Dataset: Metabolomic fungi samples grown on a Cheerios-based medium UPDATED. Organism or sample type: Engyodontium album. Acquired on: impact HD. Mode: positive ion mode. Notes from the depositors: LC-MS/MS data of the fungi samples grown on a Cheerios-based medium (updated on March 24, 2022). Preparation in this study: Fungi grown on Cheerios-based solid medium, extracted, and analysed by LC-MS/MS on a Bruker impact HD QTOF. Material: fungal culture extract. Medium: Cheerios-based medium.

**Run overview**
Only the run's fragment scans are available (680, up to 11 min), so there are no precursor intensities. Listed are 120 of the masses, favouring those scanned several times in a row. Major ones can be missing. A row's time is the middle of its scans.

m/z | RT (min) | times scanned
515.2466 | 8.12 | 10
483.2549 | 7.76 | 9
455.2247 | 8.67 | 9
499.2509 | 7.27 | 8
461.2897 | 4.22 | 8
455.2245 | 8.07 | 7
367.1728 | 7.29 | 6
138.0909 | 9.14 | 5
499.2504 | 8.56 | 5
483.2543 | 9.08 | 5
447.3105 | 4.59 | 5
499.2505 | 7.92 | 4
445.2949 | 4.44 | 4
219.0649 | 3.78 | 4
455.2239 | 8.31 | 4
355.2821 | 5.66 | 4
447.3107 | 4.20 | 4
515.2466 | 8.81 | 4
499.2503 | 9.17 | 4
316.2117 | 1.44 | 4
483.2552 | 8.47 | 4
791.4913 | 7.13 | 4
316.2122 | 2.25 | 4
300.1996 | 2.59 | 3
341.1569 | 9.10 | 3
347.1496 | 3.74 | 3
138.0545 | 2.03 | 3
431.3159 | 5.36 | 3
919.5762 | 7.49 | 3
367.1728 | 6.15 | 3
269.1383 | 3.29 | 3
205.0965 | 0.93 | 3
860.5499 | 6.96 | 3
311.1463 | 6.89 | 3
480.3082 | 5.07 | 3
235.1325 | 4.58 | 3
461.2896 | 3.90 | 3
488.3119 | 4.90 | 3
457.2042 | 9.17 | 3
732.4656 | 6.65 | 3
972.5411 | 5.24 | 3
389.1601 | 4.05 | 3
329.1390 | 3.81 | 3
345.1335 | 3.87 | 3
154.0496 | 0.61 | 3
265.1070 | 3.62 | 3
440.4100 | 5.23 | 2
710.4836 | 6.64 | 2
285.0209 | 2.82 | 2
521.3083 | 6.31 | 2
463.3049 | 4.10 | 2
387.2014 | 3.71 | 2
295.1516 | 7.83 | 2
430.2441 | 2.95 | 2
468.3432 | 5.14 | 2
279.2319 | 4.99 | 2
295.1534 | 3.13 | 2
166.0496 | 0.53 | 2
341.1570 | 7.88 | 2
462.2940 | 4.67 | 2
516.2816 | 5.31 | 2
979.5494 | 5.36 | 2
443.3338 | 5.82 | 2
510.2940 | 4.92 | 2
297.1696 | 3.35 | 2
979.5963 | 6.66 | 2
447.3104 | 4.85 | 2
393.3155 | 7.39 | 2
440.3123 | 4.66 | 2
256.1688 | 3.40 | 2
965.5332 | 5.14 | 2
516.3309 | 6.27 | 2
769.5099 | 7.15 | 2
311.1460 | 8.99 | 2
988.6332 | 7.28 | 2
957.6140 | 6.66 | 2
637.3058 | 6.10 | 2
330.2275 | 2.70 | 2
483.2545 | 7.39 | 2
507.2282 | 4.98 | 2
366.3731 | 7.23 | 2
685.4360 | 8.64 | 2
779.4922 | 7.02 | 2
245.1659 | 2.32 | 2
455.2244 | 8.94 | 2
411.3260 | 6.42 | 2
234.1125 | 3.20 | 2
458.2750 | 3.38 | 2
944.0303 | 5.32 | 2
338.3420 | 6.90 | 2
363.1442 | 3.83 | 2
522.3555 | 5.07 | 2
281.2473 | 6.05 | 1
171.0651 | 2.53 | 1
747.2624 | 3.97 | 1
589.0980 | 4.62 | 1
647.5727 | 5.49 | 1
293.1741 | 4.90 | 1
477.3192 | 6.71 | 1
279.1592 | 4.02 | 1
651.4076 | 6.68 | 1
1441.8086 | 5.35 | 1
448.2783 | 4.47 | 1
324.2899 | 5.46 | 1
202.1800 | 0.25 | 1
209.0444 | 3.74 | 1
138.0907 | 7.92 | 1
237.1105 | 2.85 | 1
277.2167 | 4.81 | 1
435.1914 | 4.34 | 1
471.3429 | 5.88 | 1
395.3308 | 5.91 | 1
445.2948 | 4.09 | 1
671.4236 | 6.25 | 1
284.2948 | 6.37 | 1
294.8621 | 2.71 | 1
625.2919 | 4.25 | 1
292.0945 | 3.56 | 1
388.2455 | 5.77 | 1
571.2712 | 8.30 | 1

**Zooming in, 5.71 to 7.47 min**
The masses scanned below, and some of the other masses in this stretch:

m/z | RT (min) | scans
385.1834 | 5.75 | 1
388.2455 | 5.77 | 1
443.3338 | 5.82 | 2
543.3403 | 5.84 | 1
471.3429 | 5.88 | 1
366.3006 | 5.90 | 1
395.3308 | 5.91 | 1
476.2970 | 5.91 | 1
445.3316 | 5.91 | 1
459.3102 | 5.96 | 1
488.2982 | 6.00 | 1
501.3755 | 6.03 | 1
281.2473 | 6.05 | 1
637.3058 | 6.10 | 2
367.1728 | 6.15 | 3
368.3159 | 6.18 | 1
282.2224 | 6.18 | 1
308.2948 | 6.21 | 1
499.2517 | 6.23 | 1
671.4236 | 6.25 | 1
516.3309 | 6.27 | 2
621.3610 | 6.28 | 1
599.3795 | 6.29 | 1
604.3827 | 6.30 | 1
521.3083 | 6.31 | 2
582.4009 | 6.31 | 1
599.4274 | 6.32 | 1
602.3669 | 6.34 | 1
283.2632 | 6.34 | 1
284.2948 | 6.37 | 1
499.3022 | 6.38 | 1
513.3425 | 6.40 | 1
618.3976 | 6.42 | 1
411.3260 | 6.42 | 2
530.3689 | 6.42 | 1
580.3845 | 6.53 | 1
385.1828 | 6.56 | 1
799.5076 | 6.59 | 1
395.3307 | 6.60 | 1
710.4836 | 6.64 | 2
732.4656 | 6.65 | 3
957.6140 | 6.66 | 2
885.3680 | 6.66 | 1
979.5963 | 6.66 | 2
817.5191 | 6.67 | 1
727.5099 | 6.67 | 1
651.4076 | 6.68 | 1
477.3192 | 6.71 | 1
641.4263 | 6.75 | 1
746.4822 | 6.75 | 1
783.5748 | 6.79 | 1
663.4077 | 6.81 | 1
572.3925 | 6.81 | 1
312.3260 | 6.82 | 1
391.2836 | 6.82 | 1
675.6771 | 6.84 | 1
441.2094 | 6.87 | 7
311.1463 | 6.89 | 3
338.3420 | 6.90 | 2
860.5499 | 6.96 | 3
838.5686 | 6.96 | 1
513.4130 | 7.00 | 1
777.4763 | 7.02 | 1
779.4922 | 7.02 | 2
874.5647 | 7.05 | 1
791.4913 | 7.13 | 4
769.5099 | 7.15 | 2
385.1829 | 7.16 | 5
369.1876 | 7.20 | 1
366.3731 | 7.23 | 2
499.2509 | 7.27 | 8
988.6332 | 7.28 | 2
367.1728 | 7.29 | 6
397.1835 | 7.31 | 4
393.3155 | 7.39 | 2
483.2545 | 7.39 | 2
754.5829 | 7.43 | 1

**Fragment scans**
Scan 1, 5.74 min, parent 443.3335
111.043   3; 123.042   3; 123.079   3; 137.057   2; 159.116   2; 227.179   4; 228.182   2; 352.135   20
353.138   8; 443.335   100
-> Ion formula probably C23H48NaO6+. Another ion of the same compound would help confirm this.

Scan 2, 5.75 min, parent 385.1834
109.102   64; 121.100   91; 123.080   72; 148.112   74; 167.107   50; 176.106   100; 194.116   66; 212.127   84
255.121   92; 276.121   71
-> Fragments with one fitting formula: 148.112 C10H14N+, 121.100 C9H13+. No confident formula. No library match.

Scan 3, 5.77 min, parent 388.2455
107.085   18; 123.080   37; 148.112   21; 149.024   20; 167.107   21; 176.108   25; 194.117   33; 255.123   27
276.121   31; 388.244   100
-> Composition C21H35NNaO4+; not identified further. Another ion of the same compound would help confirm this.
Assigned peaks:
  107.085 C8H11+
  148.112 C10H14N+
  149.024 C8H5O3+
  194.117 C11H16NO2+ (C10H19NaO2 lost)
  388.244 C21H35NNaO4+ (precursor)

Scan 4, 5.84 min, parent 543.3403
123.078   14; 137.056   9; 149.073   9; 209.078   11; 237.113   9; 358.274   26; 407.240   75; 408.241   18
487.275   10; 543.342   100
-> Precursor loses C4H8 to 487.275. No confident formula. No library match.

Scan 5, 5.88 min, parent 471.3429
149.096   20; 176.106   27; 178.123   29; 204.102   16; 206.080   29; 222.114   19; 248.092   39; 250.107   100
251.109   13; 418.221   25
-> Ion formula probably C25H47N2O6+. Another ion of the same compound would help confirm this.
Assigned peaks:
  149.096 C10H13O+
  176.106 C11H14NO+
  178.123 C11H16NO+
  204.102 C12H14NO2+
  206.080 C11H12NO3+
  222.114 C15H14N2+•
  248.092 C13H14NO4+
  250.107 C13H16NO4+

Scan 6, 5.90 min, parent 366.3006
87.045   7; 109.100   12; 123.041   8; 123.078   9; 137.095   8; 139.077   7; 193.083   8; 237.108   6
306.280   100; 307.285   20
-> Composition C22H40NO3+; not identified further.
Assigned peaks:
  87.045 C4H7O2+
  109.100 C8H13+
  137.095 C9H13O+
  306.280 C20H36NO+ (C2H4O2 lost)

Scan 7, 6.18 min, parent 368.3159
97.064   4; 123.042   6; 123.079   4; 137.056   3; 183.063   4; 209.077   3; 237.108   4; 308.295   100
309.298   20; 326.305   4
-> C22H42NO3+; most likely C22H41NO3 as [M+H]+. No structure assigned.
Assigned peaks:
  308.295 C20H38NO+ (C2H4O2 lost)

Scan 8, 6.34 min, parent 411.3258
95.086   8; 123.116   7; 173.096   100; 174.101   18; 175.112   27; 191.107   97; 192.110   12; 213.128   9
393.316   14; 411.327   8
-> Composition C28H43O2+; not identified further. Likely class: Steroids and steroid derivatives.
Assigned peaks:
  123.116 C9H15+
  173.096 C12H13O+
  175.112 C12H15O+
  191.107 C12H15O2+
  213.128 C15H17O+ (C13H26O lost)
  411.327 C28H43O2+ (precursor)

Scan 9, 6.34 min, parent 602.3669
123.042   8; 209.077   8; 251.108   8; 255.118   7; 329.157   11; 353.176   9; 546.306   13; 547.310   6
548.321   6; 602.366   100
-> No confident formula. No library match.

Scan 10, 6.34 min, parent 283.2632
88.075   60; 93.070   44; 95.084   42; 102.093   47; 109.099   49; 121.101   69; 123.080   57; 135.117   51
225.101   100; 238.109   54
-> Composition C18H35O2+; not identified further. Much of the strong signal is not assigned to this ion.

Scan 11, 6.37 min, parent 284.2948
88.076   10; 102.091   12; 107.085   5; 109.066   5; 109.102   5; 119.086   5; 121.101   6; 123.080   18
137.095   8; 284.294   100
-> Composition C18H38NO+; not identified further.

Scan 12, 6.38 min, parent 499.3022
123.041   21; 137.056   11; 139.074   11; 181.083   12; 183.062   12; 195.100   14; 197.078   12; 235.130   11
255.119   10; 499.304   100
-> C28H44NaO6+; most likely C28H44O6 as [M+Na]+. No structure assigned. Another ion of the same compound would help confirm this.
Assigned peaks:
  137.056 C6H10NaO2+
  139.074 C8H11O2+
  181.083 C8H14NaO3+
  183.062 C7H12NaO4+
  195.100 C11H15O3+
  197.078 C8H14NaO4+
  235.130 C12H20NaO3+
  255.119 C11H20NaO5+
  499.304 C28H44NaO6+ (precursor)

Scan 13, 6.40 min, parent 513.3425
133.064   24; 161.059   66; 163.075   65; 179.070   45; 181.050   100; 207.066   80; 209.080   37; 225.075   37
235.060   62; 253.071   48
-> C28H49O8+; most likely C28H48O8 as [M+H]+. No structure assigned.
Assigned peaks:
  133.064 C9H9O+
  161.059 C10H9O2+
  163.075 C10H11O2+
  179.070 C10H11O3+
  181.050 C9H9O4+
  207.066 C11H11O4+
  209.080 C11H13O4+
  225.075 C11H13O5+
  235.060 C12H11O5+
  253.071 C12H13O6+

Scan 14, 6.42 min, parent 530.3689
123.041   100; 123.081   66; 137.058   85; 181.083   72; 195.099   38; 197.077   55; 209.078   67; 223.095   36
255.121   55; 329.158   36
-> Ion formula probably C28H52NO8+. This scan alone may not settle the call.

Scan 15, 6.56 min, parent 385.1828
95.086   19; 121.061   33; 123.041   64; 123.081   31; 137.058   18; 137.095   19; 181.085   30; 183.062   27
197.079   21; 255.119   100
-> No confident formula. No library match.

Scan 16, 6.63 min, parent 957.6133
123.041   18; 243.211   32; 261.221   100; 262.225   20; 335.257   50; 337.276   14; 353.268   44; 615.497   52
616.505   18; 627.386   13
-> No confident formula. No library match.

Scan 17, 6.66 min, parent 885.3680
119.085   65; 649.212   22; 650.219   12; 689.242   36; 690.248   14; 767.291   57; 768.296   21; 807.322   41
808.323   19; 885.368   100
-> [M+H]+ of C53H58O8P2; best candidate, uncertain: CC(C)(c1ccccc1)c1ccc(OP2(=O)OCC3(CO2)COP(=O)(Oc2ccc(C(C)(C)c4ccccc4)cc2C(C)(C)c2ccccc2)OC3)c(C(C)(C)c2ccccc2)c1.
Assigned peaks:
  119.085 C9H11+
  807.322 C47H53O8P2+ (C6H6 lost)
  885.368 C53H59O8P2+ (precursor)
Ranked candidates for C53H58O8P2 [M+H]+:
  CC(C)(c1ccccc1)c1ccc(OP2(=O)OCC3(CO2)COP(=O)(Oc2ccc(C(C)(C)c4ccccc4)cc2C(C)(C)c2ccccc2)OC3)c(C(C)(C)c2ccccc2)c1 54%
  something else 46%

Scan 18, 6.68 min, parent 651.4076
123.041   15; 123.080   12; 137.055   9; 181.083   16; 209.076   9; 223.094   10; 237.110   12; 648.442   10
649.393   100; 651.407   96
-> No confident formula. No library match.

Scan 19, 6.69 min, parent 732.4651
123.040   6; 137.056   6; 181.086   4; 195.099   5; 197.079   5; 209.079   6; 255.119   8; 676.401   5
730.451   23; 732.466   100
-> Precursor loses C4H8 to 676.401. No confident formula. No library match.

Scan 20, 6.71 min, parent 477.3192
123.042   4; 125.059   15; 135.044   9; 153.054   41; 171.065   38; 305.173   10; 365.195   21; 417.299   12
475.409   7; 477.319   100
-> C26H46NaO6+; most likely C26H46O6 as [M+Na]+. No structure assigned.
Assigned peaks:
  125.059 C7H9O2+
  135.044 C8H7O2+
  153.054 C8H9O3+
  171.065 C8H11O4+
  305.173 C16H26NaO4+ (C10H20O2 lost)
  417.299 C26H41O4+
  477.319 C26H46NaO6+ (precursor)
Ranked candidates for C26H46O6 [M+Na]+:
  CCCCC(CC)COC(=O)C1CCC(OC(C)=O)CC1C(=O)OCC(CC)CCCC (in silico) 6%
  CCCCC(CC)COC(=O)C1CC(OC(C)=O)CC(C(=O)OCC(CC)CCCC)C1 (in silico) 4%
  something else 90%

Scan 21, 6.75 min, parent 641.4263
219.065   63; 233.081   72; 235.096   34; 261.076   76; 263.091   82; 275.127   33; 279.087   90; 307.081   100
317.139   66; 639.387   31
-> Ion formula probably C35H61O10+. Another ion of the same compound would help confirm this.
Assigned peaks:
  219.065 C12H11O4+
  233.081 C13H13O4+
  235.096 C13H15O4+
  261.076 C14H13O5+
  263.091 C14H15O5+
  275.127 C16H19O4+
  279.087 C14H15O6+
  307.081 C15H15O7+
  317.139 C18H21O5+

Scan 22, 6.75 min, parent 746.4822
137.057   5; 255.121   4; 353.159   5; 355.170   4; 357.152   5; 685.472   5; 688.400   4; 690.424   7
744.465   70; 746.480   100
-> Ranked ion formulas (unconfirmed): C40H69NNaO10+ 0.19. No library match.

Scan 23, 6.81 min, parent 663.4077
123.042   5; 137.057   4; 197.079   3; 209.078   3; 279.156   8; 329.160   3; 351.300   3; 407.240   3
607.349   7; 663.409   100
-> Ion formula probably C35H60NaO10+.
Assigned peaks:
  137.057 C6H10NaO2+
  197.079 C10H13O4+
  209.078 C9H14NaO4+
  279.156 C14H24NaO4+
  329.160 C16H25O7+
  663.409 C35H60NaO10+ (precursor)

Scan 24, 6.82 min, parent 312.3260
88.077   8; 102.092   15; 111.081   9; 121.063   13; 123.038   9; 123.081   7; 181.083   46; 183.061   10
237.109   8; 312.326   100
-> Ion formula probably C20H42NO+. The call may need more than this one scan.

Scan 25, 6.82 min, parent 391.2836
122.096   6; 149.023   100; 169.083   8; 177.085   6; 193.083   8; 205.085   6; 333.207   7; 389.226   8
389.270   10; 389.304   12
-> C24H39O4+; most likely C24H38O4 as [M+H]+. No structure assigned. Likely class: Benzene and substituted derivatives.
Assigned peaks:
  149.023 C8H5O3+
  205.085 C12H13O3+ (C12H26O lost)

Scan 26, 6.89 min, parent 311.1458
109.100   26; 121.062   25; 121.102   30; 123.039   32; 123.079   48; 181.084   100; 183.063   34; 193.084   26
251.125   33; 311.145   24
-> Ion formula probably C14H24NaO6+. This scan alone may not settle the call.
Assigned peaks:
  109.100 C8H13+
  121.062 C6H10NaO+ (C8H14O5 lost)
  121.102 C9H13+ (C5H11NaO6 lost)
  181.084 C10H13O3+
  251.125 C12H20NaO4+ (C2H4O2 lost)
  311.145 C14H24NaO6+ (precursor)

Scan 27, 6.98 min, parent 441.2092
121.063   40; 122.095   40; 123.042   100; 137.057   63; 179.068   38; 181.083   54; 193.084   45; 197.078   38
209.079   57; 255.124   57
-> C20H34NaO9+; most likely C20H34O9 as [M+Na]+. No structure assigned. This scan alone may not settle the call.
Assigned peaks:
  121.063 C6H10NaO+
  137.057 C6H10NaO2+
  179.068 C8H12NaO3+
  181.083 C8H14NaO3+
  193.084 C9H14NaO3+
  197.078 C8H14NaO4+
  209.079 C9H14NaO4+

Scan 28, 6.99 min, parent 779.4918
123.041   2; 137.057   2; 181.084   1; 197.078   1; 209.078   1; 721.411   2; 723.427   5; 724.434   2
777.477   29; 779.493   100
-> Ion formula probably C43H71O12+. This scan alone may not settle the call.

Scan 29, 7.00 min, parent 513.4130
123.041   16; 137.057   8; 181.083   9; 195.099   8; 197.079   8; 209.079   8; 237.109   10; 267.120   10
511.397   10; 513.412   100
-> No confident formula. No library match.

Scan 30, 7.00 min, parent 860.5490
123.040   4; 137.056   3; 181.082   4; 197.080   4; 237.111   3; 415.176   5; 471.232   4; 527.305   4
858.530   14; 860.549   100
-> No confident formula. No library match.

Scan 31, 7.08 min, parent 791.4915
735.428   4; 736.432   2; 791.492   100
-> Ion formula probably C42H72NaO12+. This scan alone may not settle the call.
Assigned peaks:
  735.428 C38H64NaO12+ (C4H8 lost)
  736.432 C38H65NaO12+•
  791.492 C42H72NaO12+ (precursor)

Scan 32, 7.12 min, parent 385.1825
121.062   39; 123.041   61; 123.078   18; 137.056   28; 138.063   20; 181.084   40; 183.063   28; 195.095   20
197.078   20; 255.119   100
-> Ion formula probably C17H30NaO8+.
Assigned peaks:
  121.062 C6H10NaO+
  137.056 C6H10NaO2+
  181.084 C8H14NaO3+
  183.063 C7H12NaO4+
  197.078 C8H14NaO4+ (C9H16O4 lost)
  255.119 C11H20NaO5+ (C6H10O3 lost)

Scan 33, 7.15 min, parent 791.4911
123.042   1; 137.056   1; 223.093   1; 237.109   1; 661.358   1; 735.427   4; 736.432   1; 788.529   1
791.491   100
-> Ion formula probably C42H72NaO12+. This scan alone may not settle the call.
Assigned peaks:
  223.093 C10H16NaO4+
  237.109 C11H18NaO4+
  735.427 C38H64NaO12+ (C4H8 lost)
  791.491 C42H72NaO12+ (precursor)

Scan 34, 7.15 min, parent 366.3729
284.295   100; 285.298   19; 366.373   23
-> Tentatively N-cyclohexyloctadecanamide, CCCCCCCCCCCCCCCCCC(=O)NC1CCCCC1 or a related isomer (C24H47NO, [M+H]+).
Assigned peaks:
  284.295 C18H38NO+ (C6H10 lost)
  366.373 C24H48NO+ (precursor)

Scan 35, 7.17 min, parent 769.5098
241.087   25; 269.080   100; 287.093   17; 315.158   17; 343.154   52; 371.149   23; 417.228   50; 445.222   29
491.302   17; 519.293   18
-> Ion formula probably C42H73O12+. Another ion of the same compound would help confirm this.
Assigned peaks:
  269.080 C16H13O4+
  315.158 C19H23O4+
  343.154 C20H23O5+
  371.149 C21H23O6+

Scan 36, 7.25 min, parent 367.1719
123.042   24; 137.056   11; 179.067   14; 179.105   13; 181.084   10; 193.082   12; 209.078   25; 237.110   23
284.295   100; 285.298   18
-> Ion formula probably C17H28NaO7+. The call may need more than this one scan.

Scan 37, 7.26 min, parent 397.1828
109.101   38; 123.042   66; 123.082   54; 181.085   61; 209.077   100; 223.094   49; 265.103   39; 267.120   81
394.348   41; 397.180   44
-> C18H30NaO8+; most likely C18H30O8 as [M+Na]+. No structure assigned. This scan alone may not settle the call.
Assigned peaks:
  109.101 C8H13+
  181.085 C10H13O3+
  209.077 C9H14NaO4+ (C9H16O4 lost)
  223.094 C10H16NaO4+ (C8H14O4 lost)
  265.103 C12H18NaO5+ (C6H12O3 lost)
  267.120 C12H20NaO5+ (C6H10O3 lost)
  397.180 C18H30NaO8+ (precursor)

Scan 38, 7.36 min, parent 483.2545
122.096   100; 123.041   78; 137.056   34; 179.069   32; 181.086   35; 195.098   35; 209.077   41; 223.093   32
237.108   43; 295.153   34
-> Ion formula probably C23H40NaO9+. This scan alone may not settle the call.
Assigned peaks:
  137.056 C6H10NaO2+
  179.069 C10H11O3+
  181.086 C10H13O3+
  195.098 C9H16NaO3+
  209.077 C9H14NaO4+
  223.093 C10H16NaO4+
  237.108 C11H18NaO4+
  295.153 C16H23O5+

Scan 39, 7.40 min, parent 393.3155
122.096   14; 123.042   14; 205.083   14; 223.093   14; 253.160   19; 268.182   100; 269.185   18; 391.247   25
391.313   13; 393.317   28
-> Composition C28H41O+; not identified further. This scan alone may not settle the call.

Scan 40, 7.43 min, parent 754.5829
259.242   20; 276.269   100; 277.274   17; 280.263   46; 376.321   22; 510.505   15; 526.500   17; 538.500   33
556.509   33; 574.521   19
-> C43H80NO9+; most likely C43H79NO9 as [M+H]+. No structure assigned.
Assigned peaks:
  259.242 C19H31+
  276.269 C19H34N+
  280.263 C18H34NO+
  376.321 C24H42NO2+
  556.509 C37H66NO2+ (C6H14O7 lost)

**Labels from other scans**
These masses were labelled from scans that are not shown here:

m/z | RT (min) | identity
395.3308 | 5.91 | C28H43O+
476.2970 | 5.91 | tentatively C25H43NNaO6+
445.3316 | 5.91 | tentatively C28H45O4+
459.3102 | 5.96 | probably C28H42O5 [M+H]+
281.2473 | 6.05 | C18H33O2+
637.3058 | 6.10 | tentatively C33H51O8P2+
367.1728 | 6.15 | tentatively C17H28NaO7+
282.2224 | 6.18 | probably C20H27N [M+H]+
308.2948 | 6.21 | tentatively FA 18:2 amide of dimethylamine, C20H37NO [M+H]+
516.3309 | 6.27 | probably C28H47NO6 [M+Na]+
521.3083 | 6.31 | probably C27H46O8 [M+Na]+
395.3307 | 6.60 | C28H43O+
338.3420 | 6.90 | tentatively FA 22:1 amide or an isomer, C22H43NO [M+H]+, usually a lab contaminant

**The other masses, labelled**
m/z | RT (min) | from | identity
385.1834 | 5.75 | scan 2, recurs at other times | unknown (perhaps background, or a peak's tail)
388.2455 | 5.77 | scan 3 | probably C21H35NNaO4+
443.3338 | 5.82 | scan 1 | tentatively C23H48NaO6+
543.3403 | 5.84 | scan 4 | unknown
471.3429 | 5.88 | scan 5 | tentatively C25H47N2O6+
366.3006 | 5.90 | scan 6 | C22H40NO3+
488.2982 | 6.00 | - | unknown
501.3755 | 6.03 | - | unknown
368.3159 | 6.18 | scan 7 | probably C22H41NO3 [M+H]+
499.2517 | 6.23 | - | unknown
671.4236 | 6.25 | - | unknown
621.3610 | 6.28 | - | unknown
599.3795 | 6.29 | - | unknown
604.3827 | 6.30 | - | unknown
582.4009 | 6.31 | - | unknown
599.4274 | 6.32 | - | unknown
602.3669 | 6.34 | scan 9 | unknown
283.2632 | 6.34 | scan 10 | probably C18H35O2+ (the spectrum may be mixed)
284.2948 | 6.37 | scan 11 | probably C18H38NO+
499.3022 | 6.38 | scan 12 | probably C28H44O6 [M+Na]+
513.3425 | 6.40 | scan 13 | probably C28H48O8 [M+H]+
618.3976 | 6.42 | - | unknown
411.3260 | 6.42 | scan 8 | C28H43O2+
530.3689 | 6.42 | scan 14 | tentatively C28H52NO8+
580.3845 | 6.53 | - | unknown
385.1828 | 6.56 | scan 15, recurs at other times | unknown (perhaps background, or a peak's tail)
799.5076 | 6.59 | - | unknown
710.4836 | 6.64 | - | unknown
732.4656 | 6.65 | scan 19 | unknown
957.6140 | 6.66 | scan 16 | unknown
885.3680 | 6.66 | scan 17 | tentatively CC(C)(c1ccccc1)c1ccc(OP2(=O)OCC3(CO2)COP(=O)(Oc2ccc(C(C)(C)c4ccccc4)cc2C(C)(C)c2ccccc2)OC3)c(C(C)(C)c2ccccc2)c1, C53H58O8P2 [M+H]+, usually a lab contaminant
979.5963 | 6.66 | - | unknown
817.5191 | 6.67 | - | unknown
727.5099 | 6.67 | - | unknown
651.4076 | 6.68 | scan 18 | unknown
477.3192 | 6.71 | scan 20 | probably C26H46O6 [M+Na]+
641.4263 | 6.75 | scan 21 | tentatively C35H61O10+
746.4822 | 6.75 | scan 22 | unknown
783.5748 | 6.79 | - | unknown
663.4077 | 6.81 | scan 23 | tentatively C35H60NaO10+
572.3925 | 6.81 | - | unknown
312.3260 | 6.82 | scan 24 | tentatively C20H42NO+
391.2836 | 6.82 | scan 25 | probably C24H38O4 [M+H]+
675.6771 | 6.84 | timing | probably [2M+H]+ of the molecule that gives 338.3420 (tentatively FA 22:1 amide or an isomer), usually a lab contaminant
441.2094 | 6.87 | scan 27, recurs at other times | probably C20H34O9 [M+Na]+ (perhaps background, or a peak's tail)
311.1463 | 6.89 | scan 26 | tentatively C14H24NaO6+
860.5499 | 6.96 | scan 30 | unknown
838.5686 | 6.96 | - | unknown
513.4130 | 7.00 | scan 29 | unknown
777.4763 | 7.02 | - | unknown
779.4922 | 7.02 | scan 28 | tentatively C43H71O12+
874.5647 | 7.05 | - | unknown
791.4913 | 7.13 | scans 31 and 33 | tentatively C42H72NaO12+
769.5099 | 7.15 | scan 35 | tentatively C42H73O12+
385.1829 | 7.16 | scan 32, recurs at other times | tentatively C17H30NaO8+ (perhaps background, or a peak's tail)
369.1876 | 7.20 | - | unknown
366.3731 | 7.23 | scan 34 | tentatively N-cyclohexyloctadecanamide or an isomer, C24H47NO [M+H]+, usually a lab contaminant
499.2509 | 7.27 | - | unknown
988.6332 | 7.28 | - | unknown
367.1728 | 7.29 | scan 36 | tentatively C17H28NaO7+
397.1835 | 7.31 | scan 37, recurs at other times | probably C18H30O8 [M+Na]+ (perhaps background, or a peak's tail)
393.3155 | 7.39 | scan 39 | probably C28H41O+
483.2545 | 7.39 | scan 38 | tentatively C23H40NaO9+
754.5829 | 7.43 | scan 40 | probably C43H79NO9 [M+H]+

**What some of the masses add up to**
- At 6.90 min, 2 masses probably come from one molecule, tentatively FA 22:1 amide or an isomer (C22H43NO), usually a lab contaminant: 338.3420 [M+H]+ and 675.6771 [2M+H]+.